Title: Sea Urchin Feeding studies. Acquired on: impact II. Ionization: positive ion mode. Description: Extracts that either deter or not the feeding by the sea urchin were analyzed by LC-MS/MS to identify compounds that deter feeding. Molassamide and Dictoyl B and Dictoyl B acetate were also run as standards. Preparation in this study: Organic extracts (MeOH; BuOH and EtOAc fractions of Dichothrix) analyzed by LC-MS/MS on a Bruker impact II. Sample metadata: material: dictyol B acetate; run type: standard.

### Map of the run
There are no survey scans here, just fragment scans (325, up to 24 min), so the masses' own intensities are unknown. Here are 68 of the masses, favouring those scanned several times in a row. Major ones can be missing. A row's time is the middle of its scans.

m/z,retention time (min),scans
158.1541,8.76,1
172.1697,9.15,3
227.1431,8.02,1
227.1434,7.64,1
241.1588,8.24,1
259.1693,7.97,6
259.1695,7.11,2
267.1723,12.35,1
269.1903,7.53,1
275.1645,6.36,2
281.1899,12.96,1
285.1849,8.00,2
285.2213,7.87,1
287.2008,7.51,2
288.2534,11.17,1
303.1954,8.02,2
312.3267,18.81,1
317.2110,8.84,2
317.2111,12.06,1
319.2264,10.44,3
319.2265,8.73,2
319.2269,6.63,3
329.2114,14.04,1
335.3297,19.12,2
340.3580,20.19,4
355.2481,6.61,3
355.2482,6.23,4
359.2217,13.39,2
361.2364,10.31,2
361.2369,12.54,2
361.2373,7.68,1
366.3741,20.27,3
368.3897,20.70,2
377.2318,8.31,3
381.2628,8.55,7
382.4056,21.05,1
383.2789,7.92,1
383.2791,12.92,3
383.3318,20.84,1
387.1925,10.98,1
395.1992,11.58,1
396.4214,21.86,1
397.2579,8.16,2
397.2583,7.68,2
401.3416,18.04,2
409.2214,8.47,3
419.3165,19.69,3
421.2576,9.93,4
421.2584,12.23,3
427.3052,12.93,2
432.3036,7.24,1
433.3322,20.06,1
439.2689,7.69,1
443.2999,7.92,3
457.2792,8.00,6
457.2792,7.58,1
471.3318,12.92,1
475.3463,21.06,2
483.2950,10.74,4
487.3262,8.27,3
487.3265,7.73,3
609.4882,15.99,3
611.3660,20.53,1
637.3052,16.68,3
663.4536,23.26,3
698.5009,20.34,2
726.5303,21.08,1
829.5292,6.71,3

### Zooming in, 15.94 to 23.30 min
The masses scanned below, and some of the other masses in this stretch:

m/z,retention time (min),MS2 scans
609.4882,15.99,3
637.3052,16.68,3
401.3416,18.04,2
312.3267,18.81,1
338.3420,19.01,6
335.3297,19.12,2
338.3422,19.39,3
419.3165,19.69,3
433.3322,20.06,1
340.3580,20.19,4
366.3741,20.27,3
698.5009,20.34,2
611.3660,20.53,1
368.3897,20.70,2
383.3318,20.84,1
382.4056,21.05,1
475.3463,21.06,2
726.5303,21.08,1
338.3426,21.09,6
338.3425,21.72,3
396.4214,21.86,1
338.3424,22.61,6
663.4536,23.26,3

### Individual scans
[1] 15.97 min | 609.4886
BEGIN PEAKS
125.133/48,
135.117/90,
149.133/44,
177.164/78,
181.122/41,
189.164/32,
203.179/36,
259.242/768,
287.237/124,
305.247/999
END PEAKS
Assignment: Composition C40H65O4+; not identified further.
Peaks: 305.247: C20H33O2+; 287.237: C20H31O+; 259.242: C19H31+; 181.122: C11H17O2+; 177.164: C13H21+; 149.133: C11H17+; 135.117: C10H15+; 125.133: C9H17+

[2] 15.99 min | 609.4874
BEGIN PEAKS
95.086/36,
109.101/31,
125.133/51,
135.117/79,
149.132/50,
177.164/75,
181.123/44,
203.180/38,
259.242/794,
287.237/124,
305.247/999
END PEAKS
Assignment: Composition C40H65O4+; not identified further.
Peaks: 305.247: C20H33O2+; 287.237: C20H31O+; 259.242: C19H31+; 181.123: C11H17O2+; 177.164: C13H21+; 149.132: C11H17+; 135.117: C10H15+; 125.133: C9H17+

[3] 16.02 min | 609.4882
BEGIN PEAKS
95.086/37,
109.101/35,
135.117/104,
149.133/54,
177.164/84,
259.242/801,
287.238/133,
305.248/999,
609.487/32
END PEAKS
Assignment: Composition C40H65O4+; not identified further.
Peaks: 609.487: C40H65O4+ precursor; 305.248: C20H33O2+; 287.238: C20H31O+; 259.242: C19H31+; 177.164: C13H21+; 149.133: C11H17+; 135.117: C10H15+

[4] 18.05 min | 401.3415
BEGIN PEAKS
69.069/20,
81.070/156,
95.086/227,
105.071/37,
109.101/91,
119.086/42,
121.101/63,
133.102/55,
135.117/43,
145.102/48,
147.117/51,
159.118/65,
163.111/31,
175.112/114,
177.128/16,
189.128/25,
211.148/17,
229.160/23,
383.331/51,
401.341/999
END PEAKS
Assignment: [M+H]+ of C27H44O2. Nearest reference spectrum 7-Oxocholesterol, CC(C)CCCC(C)C1CCC2C3C(=O)C=C4CC(O)CCC4(C)C3CCC12C; the fit is partial, so an isomer is as likely. The isomer Calcidiol (C=C1CCC(O)CC1=CC=C1CCCC2(C)C1CCC2C(C)CCCC(C)(C)O) fits about as well. Class: Steroids and steroid derivatives.
Peaks: 401.341: C27H45O2+ precursor; 383.331: C27H43O+ (H2O lost); 211.148: C16H19+; 189.128: C13H17O+; 177.128: C12H17O+; 175.112: C12H15O+; 163.111: C11H15O+; 147.117: C11H15+; 135.117: C10H15+; 133.102: C10H13+; 121.101: C9H13+; 119.086: C9H11+; 109.101: C8H13+; 105.071: C8H9+; 95.086: C7H11+; 81.070: C6H9+; 69.069: C5H9+

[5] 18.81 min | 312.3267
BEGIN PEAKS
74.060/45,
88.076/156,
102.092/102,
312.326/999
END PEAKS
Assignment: Likely formula C20H41NO ([M+H]+, ion C20H42NO+).
Ranked candidates for C20H41NO [M+H]+: Icosanamide, CCCCCCCCCCCCCCCCCCCC(N)=O 46%; none of these 54%
Peaks: 312.326: C20H42NO+ precursor; 102.092: C5H12NO+; 88.076: C4H10NO+; 74.060: C3H8NO+

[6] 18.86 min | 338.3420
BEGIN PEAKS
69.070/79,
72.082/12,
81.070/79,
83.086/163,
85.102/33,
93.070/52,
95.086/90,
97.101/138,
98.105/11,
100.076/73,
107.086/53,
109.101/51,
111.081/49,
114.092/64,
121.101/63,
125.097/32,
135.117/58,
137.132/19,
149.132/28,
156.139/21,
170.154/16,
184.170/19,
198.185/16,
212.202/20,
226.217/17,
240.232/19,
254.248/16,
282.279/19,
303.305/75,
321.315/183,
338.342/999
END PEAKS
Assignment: Level 3: C22H43NO | [M+H]+ | FA 22:1 amide or isomer. Belongs to fatty acid amide.
Peaks: 338.342: C22H44NO+ precursor; 321.315: C22H41O+ (NH3 lost); 303.305: C22H39+ (H2O + NH3 lost); 254.248: C16H32NO+ (C6H12 lost); 240.232: C15H30NO+ (C7H14 lost); 226.217: C14H28NO+; 198.185: C12H24NO+; 184.170: C11H22NO+; 170.154: C10H20NO+; 156.139: C9H18NO+; 149.132: C11H17+; 137.132: C10H17+; 135.117: C10H15+; 125.097: C8H13O+; 121.101: C9H13+; 114.092: C6H12NO+; 111.081: C7H11O+; 109.101: C8H13+; 107.086: C8H11+; 100.076: C5H10NO+; 97.101: C7H13+; 95.086: C7H11+; 93.070: C7H9+; 85.102: C6H13+; 83.086: C6H11+; 81.070: C6H9+; 69.070: C5H9+

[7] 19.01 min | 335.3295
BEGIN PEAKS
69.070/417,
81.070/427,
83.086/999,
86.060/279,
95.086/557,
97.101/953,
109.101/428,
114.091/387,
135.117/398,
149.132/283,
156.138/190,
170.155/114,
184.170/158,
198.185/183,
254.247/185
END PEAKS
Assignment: Fragments with one fitting formula: 149.132 C11H17+, 135.117 C10H15+, 114.091 C6H12NO+, 109.101 C8H13+, 97.101 C7H13+, 95.086 C7H11+, 86.060 C4H8NO+, 83.086 C6H11+, 81.070 C6H9+, 69.070 C5H9+.

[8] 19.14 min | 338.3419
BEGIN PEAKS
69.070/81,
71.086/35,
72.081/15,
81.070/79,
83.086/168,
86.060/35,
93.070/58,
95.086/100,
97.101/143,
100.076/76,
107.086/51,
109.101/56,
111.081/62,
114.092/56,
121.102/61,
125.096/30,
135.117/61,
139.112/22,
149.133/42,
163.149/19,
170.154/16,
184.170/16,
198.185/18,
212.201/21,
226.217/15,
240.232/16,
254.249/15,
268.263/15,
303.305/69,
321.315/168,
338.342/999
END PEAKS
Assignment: Tentative: FA 22:1 amide (C22H43NO, [M+H]+). (fatty acid amide).
Peaks: 338.342: C22H44NO+ precursor; 321.315: C22H41O+ (NH3 lost); 303.305: C22H39+ (H2O + NH3 lost); 268.263: C17H34NO+ (C5H10 lost); 240.232: C15H30NO+ (C7H14 lost); 226.217: C14H28NO+; 212.201: C13H26NO+; 198.185: C12H24NO+; 170.154: C10H20NO+; 149.133: C11H17+; 139.112: C9H15O+; 135.117: C10H15+; 125.096: C8H13O+; 121.102: C9H13+; 114.092: C6H12NO+; 111.081: C7H11O+; 109.101: C8H13+; 107.086: C8H11+; 100.076: C5H10NO+; 97.101: C7H13+; 95.086: C7H11+; 93.070: C7H9+; 86.060: C4H8NO+; 83.086: C6H11+; 81.070: C6H9+; 71.086: C5H11+; 69.070: C5H9+

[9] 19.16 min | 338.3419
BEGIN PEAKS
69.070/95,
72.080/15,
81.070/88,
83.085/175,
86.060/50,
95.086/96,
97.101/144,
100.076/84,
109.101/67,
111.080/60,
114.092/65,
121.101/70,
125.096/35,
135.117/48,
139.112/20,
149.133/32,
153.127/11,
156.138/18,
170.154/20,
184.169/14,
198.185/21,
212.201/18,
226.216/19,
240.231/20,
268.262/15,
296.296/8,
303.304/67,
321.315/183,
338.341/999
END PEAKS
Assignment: [M+H]+ of C22H43NO. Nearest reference: FA 22:1 amide; the fit is partial. Compound class: fatty acid amide.
Peaks: 338.341: C22H44NO+ precursor; 321.315: C22H41O+ (NH3 lost); 303.304: C22H39+ (H2O + NH3 lost); 268.262: C17H34NO+ (C5H10 lost); 240.231: C15H30NO+ (C7H14 lost); 226.216: C14H28NO+; 212.201: C13H26NO+; 198.185: C12H24NO+; 170.154: C10H20NO+; 156.138: C9H18NO+; 149.133: C11H17+; 139.112: C9H15O+; 135.117: C10H15+; 125.096: C8H13O+; 121.101: C9H13+; 114.092: C6H12NO+; 111.080: C7H11O+; 109.101: C8H13+; 100.076: C5H10NO+; 97.101: C7H13+; 95.086: C7H11+; 86.060: C4H8NO+; 83.085: C6H11+; 81.070: C6H9+; 69.070: C5H9+

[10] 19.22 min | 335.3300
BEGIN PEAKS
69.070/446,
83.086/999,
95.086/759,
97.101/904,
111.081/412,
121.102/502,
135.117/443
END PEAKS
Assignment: Ion formula probably C23H43O+.
Peaks: 135.117: C10H15+; 121.102: C9H13+; 111.081: C7H11O+; 97.101: C7H13+; 95.086: C7H11+; 83.086: C6H11+; 69.070: C5H9+

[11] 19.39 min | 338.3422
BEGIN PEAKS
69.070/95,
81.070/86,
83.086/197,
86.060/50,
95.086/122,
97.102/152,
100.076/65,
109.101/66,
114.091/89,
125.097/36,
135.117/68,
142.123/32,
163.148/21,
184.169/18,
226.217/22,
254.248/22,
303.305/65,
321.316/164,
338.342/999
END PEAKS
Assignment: Tentative: FA 22:1 amide (C22H43NO, [M+H]+). Compound class: fatty acid amide.
Peaks: 338.342: C22H44NO+ precursor; 321.316: C22H41O+ (NH3 lost); 303.305: C22H39+ (H2O + NH3 lost); 254.248: C16H32NO+ (C6H12 lost); 184.169: C11H22NO+; 163.148: C12H19+; 142.123: C8H16NO+; 135.117: C10H15+; 125.097: C8H13O+; 114.091: C6H12NO+; 109.101: C8H13+; 100.076: C5H10NO+; 97.102: C7H13+; 95.086: C7H11+; 86.060: C4H8NO+; 83.086: C6H11+; 81.070: C6H9+; 69.070: C5H9+

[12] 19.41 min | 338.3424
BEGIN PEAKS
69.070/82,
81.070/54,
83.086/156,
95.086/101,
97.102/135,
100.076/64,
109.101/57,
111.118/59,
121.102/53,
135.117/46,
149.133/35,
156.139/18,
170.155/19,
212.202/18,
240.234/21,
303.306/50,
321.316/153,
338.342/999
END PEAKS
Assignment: Level 3: C22H43NO | [M+H]+ | FA 22:1 amide or isomer. The chain is known only by its carbons and double bonds. Belongs to fatty acid amide.
Peaks: 338.342: C22H44NO+ precursor; 321.316: C22H41O+ (NH3 lost); 303.306: C22H39+ (H2O + NH3 lost); 149.133: C11H17+; 135.117: C10H15+; 121.102: C9H13+; 109.101: C8H13+; 100.076: C5H10NO+; 97.102: C7H13+; 95.086: C7H11+; 83.086: C6H11+; 81.070: C6H9+; 69.070: C5H9+

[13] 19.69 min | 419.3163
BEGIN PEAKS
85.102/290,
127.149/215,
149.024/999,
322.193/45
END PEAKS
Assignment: Likely formula C26H42O4 ([M+H]+, ion C26H43O4+). Class: Benzene and substituted derivatives.
Peaks: 149.024: C8H5O3+; 85.102: C6H13+

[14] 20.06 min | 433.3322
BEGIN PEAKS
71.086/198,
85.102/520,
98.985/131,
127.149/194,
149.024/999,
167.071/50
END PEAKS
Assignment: Likely formula C27H44O4 ([M+H]+, ion C27H45O4+). Class: Benzene and substituted derivatives.
Ranked candidates for C27H44O4 [M+H]+: CC(C)CCCCCCCOC(=O)c1ccccc1C(=O)OCCCCCCC(C)C 14%; 2-O-decyl 1-O-nonyl benzene-1,2-dicarboxylate, CCCCCCCCCCOC(=O)c1ccccc1C(=O)OCCCCCCCCC 9%; none of these 77%
Peaks: 149.024: C8H5O3+; 127.149: C9H19+; 85.102: C6H13+; 71.086: C5H11+

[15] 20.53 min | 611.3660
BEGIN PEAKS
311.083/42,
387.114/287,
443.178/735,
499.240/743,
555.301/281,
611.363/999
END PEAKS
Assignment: Ion formula probably C40H52O3P+. Class: Benzene and substituted derivatives.
Ranked candidates for C40H51O3P [M+H]+: CC(C)(C)c1ccc(OP(Oc2ccc(-c3ccccc3)cc2)Oc2ccc(C(C)(C)C)cc2C(C)(C)C)c(C(C)(C)C)c1 (in silico) 10%; none of these 90%
Peaks: 611.363: C40H52O3P+ precursor; 555.301: C36H44O3P+ (C4H8 lost); 499.240: C32H36O3P+; 443.178: C28H28O3P+; 387.114: C24H20O3P+

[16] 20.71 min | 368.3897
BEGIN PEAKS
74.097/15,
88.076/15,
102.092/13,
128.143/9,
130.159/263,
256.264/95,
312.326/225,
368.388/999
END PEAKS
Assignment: Likely formula C24H49NO ([M+H]+, ion C24H50NO+). Class: Fatty Acyls.
Ranked candidates for C24H49NO [M+H]+: N,N-dibutylhexadecanamide, CCCCCCCCCCCCCCCC(=O)N(CCCC)CCCC 50%; none of these 50%
Peaks: 368.388: C24H50NO+ precursor; 312.326: C20H42NO+ (C4H8 lost); 256.264: C16H34NO+; 130.159: C8H20N+; 102.092: C5H12NO+; 88.076: C4H10NO+; 74.097: C4H12N+

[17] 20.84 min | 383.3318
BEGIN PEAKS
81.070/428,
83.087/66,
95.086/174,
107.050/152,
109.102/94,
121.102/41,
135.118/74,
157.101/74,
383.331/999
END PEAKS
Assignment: Likely formula C27H42O ([M+H]+, ion C27H43O+).
Ranked candidates for C27H42O [M+H]+: 3,5-cholestadien-7-one, CC(C)CCCC(C)C1CCC2C3C(=O)C=C4C=CCCC4(C)C3CCC12C 20%; CC(C)CCCC(C)C1CCC2C3=CC=C4CC(=O)CCC4(C)C3CCC21C 12%; CC(C)CCCC(C)C1CCC2C3=CC(=O)C45CC4CCC5(C)C3CCC21C 11%; CC(C)CCCC(C)C1CCC2C3C(C=O)=C4C=CCCC4(C)C3CCC12C 6%; CC(C)CCCC(C)C1CCC2C3=CC(=O)C4CC=CCC4(C)C3CCC21C 6%; none of these 45%
Peaks: 383.331: C27H43O+ precursor; 121.102: C9H13+; 107.050: C7H7O+; 95.086: C7H11+; 81.070: C6H9+

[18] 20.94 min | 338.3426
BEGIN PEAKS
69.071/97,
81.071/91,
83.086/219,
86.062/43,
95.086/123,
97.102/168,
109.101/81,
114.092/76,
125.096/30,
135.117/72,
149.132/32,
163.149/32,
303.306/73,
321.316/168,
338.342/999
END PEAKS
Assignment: Composition C22H44NO+; not identified further. Class: Fatty Acyls.
Peaks: 338.342: C22H44NO+ precursor; 149.132: C11H17+; 135.117: C10H15+; 125.096: C8H13O+; 109.101: C8H13+; 97.102: C7H13+; 95.086: C7H11+; 83.086: C6H11+; 81.071: C6H9+; 69.071: C5H9+

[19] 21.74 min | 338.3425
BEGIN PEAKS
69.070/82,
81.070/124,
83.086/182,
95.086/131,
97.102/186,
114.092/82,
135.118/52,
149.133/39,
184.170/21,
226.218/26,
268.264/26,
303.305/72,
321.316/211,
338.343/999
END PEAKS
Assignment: Tentatively the lipid FA 22:1 amide (C22H43NO, [M+H]+).
Peaks: 338.343: C22H44NO+ precursor; 321.316: C22H41O+ (NH3 lost); 303.305: C22H39+ (H2O + NH3 lost); 268.264: C17H34NO+ (C5H10 lost); 184.170: C11H22NO+; 114.092: C6H12NO+; 95.086: C7H11+; 83.086: C6H11+; 81.070: C6H9+; 69.070: C5H9+

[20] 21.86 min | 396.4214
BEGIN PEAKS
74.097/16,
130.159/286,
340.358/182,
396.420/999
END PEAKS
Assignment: Composition C26H54NO+; not identified further. Class: Fatty Acyls.
Ranked candidates for C26H53NO [M+H]+: N,N-dibutyloctadecanamide, CCCCCCCCCCCCCCCCCC(=O)N(CCCC)CCCC 22%; N,N-bis(2-methylpropyl)octadecanamide, CCCCCCCCCCCCCCCCCC(=O)N(CC(C)C)CC(C)C 6%; none of these 72%
Peaks: 396.420: C26H54NO+ precursor; 340.358: C22H46NO+ (C4H8 lost); 130.159: C8H20N+; 74.097: C4H12N+

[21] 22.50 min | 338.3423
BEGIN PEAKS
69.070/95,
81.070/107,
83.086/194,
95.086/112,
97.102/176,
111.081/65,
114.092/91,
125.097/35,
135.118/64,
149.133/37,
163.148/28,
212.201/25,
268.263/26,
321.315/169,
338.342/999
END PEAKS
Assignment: Tentatively the lipid FA 22:1 amide (C22H43NO, [M+H]+).
Peaks: 338.342: C22H44NO+ precursor; 321.315: C22H41O+ (NH3 lost); 268.263: C17H34NO+ (C5H10 lost); 212.201: C13H26NO+; 163.148: C12H19+; 149.133: C11H17+; 114.092: C6H12NO+; 97.102: C7H13+; 95.086: C7H11+; 83.086: C6H11+; 81.070: C6H9+; 69.070: C5H9+

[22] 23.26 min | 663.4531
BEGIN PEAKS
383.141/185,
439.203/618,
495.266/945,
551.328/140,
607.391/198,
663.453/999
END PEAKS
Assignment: [M+H]+ of Tris(2,4-di-tert-butylphenyl)phosphate (C42H63O4P); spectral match. CC(C)(C)c1ccc(OP(=O)(Oc2ccc(C(C)(C)C)cc2C(C)(C)C)Oc2ccc(C(C)(C)C)cc2C(C)(C)C)c(C(C)(C)C)c1. Belongs to Organic phosphoric acids and derivatives.
Peaks: 663.453: C42H64O4P+ precursor; 607.391: C38H56O4P+ (C4H8 lost); 551.328: C34H48O4P+; 495.266: C30H40O4P+; 439.203: C26H32O4P+; 383.141: C22H24O4P+

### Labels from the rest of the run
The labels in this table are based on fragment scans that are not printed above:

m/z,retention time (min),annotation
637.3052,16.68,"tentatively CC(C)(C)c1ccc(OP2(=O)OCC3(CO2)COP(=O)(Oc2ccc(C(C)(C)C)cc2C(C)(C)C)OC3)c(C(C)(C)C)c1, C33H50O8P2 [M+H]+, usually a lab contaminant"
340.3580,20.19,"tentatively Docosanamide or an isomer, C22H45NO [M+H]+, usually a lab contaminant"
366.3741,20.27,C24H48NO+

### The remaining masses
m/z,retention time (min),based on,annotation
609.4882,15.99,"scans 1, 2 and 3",C40H65O4+
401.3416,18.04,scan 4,"tentatively 7-Oxocholesterol or an isomer, C27H44O2 [M+H]+"
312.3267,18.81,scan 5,probably C20H41NO [M+H]+
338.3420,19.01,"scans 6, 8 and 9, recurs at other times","tentatively FA 22:1 amide or an isomer, C22H43NO [M+H]+, usually a lab contaminant (perhaps background, or a peak's tail)"
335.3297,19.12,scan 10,tentatively C23H43O+
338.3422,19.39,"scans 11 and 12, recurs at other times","tentatively FA 22:1 amide or an isomer, C22H43NO [M+H]+, usually a lab contaminant (perhaps background, or a peak's tail)"
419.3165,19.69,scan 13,probably C26H42O4 [M+H]+
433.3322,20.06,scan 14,probably C27H44O4 [M+H]+
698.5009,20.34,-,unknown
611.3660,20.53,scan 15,tentatively C40H52O3P+
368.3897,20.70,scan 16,probably C24H49NO [M+H]+
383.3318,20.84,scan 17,probably C27H42O [M+H]+
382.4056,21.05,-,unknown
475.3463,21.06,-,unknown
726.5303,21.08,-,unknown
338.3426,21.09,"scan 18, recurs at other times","C22H44NO+ (perhaps background, or a peak's tail)"
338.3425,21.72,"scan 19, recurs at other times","tentatively FA 22:1 amide, C22H43NO [M+H]+, usually a lab contaminant (perhaps background, or a peak's tail)"
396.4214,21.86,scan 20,C26H54NO+
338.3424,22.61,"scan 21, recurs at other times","tentatively FA 22:1 amide, C22H43NO [M+H]+, usually a lab contaminant (perhaps background, or a peak's tail)"
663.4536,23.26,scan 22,"putatively Tris(2,4-di-tert-butylphenyl)phosphate, C42H63O4P [M+H]+, usually a lab contaminant"